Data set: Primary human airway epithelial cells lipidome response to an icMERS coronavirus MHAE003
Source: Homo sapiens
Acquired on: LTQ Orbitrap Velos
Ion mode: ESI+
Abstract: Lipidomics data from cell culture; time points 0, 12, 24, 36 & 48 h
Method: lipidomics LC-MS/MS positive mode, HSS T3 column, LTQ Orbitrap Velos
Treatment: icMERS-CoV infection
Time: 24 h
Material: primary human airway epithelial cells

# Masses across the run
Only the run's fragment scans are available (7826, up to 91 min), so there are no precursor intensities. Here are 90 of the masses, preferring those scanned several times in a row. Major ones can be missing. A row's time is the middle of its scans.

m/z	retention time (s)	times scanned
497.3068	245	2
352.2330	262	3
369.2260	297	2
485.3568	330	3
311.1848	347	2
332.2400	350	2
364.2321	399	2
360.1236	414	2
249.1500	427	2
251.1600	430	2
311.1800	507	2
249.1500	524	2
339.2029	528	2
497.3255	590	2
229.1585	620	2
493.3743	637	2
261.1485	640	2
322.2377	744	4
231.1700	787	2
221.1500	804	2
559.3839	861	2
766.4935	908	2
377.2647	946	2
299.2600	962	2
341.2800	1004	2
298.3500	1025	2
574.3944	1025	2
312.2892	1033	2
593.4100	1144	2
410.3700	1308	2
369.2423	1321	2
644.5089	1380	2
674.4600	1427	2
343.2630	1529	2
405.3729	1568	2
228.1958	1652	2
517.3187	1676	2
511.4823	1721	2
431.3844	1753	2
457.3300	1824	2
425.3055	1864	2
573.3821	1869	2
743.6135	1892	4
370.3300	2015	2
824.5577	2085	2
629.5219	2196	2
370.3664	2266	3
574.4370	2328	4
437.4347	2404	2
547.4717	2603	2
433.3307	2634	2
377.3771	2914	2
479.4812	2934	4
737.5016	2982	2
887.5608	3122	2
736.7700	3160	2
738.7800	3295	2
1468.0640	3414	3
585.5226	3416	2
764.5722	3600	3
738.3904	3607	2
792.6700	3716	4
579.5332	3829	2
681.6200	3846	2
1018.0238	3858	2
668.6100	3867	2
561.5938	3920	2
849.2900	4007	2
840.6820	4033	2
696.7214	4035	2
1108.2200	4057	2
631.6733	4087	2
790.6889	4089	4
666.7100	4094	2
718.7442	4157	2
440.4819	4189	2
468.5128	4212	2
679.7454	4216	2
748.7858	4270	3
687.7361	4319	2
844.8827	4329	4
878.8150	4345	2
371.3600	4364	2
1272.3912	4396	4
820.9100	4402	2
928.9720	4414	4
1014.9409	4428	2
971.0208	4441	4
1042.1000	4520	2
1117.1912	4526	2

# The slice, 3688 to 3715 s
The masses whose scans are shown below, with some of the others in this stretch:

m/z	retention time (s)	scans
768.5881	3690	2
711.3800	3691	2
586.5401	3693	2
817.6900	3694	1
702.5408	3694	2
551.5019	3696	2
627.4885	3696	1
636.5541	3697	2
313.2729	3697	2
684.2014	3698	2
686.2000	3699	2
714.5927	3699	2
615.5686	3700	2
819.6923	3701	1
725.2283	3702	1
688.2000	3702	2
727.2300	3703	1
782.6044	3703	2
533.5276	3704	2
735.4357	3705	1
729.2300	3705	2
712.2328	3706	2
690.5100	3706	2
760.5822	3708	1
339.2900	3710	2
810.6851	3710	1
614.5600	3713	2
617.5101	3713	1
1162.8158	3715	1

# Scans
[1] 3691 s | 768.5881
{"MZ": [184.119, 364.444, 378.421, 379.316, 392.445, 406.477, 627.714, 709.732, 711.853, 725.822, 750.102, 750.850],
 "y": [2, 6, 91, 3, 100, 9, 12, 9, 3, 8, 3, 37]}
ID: Best ion formula, uncertain: C44H83NO7P+. Some main peaks are unassigned, so the spectrum may be mixed.

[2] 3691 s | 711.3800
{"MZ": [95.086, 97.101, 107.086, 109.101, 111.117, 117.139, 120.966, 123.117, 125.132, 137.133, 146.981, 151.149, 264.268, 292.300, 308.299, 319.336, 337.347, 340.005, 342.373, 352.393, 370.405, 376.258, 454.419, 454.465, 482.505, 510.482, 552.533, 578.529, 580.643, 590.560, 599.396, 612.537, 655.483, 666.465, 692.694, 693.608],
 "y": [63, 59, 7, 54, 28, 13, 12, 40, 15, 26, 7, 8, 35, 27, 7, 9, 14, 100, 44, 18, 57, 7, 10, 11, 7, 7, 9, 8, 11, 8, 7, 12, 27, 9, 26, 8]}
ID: Small ions: 151.149 C11H19+, 137.133 C10H17+, 125.132 C9H17+, 123.117 C9H15+, 117.139 C6H17N2+, 111.117 C8H15+, 109.101 C8H13+, 107.086 C8H11+, 97.101 C7H13+, 95.086 C7H11+.

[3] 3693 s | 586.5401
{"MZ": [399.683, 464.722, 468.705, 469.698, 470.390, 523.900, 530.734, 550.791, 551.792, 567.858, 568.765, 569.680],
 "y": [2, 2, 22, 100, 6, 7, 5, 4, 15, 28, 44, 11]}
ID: Best ion formula, uncertain: C35H72NO5+. A better scan would help confirm this. Some main peaks are unassigned, so the spectrum may be mixed.

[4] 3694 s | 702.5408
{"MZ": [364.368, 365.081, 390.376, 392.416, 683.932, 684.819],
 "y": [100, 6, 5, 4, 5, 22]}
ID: The ion is C39H77NO7P+. Estimated probability 0.97. Likely class: Glycerophospholipids. A better scan would help confirm this.

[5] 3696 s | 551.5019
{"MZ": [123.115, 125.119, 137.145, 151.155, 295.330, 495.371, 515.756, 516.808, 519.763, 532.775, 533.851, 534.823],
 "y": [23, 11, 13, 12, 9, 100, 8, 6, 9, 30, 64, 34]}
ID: Best ion formula, uncertain: C35H67O4+. A better scan would help confirm this.

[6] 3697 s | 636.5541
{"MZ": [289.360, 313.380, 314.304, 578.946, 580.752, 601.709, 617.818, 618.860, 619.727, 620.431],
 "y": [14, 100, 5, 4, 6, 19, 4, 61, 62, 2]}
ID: Best ion formula, uncertain: C39H74NO5+. A better scan would help confirm this. Some main peaks are unassigned, so the spectrum may be mixed.

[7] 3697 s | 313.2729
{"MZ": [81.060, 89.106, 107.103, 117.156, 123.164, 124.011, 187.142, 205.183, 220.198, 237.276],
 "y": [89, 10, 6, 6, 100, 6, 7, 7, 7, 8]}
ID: The ion is C19H37O3+. A better scan would help confirm this.

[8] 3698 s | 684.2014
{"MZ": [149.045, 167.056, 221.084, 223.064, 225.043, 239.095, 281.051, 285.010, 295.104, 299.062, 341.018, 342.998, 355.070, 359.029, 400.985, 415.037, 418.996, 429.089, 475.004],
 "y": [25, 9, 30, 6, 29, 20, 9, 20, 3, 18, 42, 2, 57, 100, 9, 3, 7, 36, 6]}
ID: Reads as siloxane background ion. Estimated probability 0.95.

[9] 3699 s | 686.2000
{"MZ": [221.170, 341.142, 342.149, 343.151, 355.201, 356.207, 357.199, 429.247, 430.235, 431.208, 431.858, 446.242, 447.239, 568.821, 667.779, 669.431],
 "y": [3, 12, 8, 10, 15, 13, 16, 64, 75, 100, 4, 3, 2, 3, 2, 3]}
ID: Reads as siloxane background ion. A better scan would help confirm this. Estimated probability 0.93.

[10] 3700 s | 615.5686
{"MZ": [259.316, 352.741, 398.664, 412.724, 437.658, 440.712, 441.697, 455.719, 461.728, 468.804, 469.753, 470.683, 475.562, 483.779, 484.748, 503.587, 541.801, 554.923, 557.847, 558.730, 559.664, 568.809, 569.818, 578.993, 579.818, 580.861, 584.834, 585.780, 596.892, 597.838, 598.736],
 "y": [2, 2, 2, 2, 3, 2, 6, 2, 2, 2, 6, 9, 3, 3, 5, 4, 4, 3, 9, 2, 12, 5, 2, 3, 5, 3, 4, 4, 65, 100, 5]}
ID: Reads as inorganic or metal-containing ion. Estimated probability 0.65.

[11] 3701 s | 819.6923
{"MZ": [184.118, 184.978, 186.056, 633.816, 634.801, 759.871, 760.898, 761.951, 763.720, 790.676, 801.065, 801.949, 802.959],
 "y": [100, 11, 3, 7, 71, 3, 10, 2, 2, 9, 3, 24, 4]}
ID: Best ion formula, uncertain: C46H96N2O7P+. A better scan would help confirm this. Some main peaks are unassigned, so the spectrum may be mixed.

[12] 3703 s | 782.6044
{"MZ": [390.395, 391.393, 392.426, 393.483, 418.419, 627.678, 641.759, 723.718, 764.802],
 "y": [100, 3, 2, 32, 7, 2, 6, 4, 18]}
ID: Best ion formula, uncertain: C45H85NO7P+. Some main peaks are unassigned, so the spectrum may be mixed.

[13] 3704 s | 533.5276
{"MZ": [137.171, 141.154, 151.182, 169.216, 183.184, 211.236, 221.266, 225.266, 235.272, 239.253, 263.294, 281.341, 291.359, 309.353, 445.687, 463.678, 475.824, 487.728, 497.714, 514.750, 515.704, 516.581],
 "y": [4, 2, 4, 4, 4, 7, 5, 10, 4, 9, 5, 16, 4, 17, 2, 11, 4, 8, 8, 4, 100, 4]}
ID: The ion is C36H69O2+. A better scan would help confirm this. Some main peaks are unassigned, so the spectrum may be mixed.

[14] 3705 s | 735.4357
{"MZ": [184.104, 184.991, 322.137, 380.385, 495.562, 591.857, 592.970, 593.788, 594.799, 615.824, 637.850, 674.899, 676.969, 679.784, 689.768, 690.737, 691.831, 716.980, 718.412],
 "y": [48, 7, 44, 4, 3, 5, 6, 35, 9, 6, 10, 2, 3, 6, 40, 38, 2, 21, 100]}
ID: Neutral losses: NH3 to 718.412.

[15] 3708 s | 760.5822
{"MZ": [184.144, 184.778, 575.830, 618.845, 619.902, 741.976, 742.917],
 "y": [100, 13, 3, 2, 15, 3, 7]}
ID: Best ion formula, uncertain: C42H83NO8P+. A better scan would help confirm this. Some main peaks are unassigned, so the spectrum may be mixed.

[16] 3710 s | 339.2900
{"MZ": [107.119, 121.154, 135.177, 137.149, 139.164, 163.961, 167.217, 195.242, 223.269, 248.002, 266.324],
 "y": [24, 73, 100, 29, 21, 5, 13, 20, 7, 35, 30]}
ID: The ion is C21H39O3+. A better scan would help confirm this. Some main peaks are unassigned, so the spectrum may be mixed.

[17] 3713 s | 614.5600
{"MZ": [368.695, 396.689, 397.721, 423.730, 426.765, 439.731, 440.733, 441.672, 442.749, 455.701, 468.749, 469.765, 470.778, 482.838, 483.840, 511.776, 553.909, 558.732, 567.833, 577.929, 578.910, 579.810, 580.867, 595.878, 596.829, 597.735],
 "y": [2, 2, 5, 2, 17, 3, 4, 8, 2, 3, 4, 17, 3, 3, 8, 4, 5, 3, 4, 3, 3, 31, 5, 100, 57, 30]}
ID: Reads as inorganic or metal-containing ion. Estimated probability 0.65.

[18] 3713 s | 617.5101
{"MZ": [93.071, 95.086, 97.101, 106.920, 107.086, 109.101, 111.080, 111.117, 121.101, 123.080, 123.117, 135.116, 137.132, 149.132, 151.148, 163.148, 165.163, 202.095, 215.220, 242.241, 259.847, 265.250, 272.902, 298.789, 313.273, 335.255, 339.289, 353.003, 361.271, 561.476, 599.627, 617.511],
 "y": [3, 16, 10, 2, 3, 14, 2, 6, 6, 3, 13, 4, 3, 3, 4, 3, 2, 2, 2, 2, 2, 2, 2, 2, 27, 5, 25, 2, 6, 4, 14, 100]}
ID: Best ion formula, uncertain: C37H70NaO5+.
Peak assignments:
93.071 C7H9+
95.086 C7H11+
97.101 C7H13+
107.086 C8H11+
109.101 C8H13+
111.080 C7H11O+
111.117 C8H15+
121.101 C9H13+
123.080 C8H11O+
123.117 C9H15+
135.116 C10H15+
137.132 C10H17+
149.132 C11H17+
151.148 C11H19+
163.148 C12H19+
265.250 C16H34NaO+
313.273 C19H37O3+
335.255 C19H36NaO3+
339.289 C21H39O3+
361.271 C21H38NaO3+
617.511 precursor

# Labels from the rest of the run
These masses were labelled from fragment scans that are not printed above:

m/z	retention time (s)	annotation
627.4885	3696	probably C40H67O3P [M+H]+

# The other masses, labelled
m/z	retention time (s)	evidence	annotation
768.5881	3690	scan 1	tentatively C44H83NO7P+ (the spectrum may be mixed)
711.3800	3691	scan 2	unlabelled
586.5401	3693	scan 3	tentatively C35H72NO5+ (the spectrum may be mixed)
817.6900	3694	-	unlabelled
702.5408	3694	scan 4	probably C39H77NO7P+
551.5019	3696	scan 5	tentatively C35H67O4+
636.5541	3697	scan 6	tentatively C39H74NO5+ (the spectrum may be mixed)
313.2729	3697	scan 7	probably C19H37O3+
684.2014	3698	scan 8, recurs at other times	probably a siloxane background ion (perhaps background, or a peak's tail)
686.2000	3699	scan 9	probably a siloxane background ion
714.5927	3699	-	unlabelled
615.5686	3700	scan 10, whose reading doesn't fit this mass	unlabelled
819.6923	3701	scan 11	tentatively C46H96N2O7P+ (the spectrum may be mixed)
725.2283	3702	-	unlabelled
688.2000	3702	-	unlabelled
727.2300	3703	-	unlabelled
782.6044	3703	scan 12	tentatively C45H85NO7P+ (the spectrum may be mixed)
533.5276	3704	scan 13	probably C36H69O2+ (the spectrum may be mixed)
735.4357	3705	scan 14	unlabelled
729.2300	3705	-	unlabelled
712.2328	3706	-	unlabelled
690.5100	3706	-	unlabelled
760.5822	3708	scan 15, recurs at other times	tentatively C42H83NO8P+ (the spectrum may be mixed) (perhaps background, or a peak's tail)
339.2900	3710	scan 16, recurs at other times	probably C21H39O3+ (the spectrum may be mixed) (perhaps background, or a peak's tail)
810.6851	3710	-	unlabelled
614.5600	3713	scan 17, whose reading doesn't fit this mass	unlabelled
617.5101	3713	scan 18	tentatively C37H70NaO5+
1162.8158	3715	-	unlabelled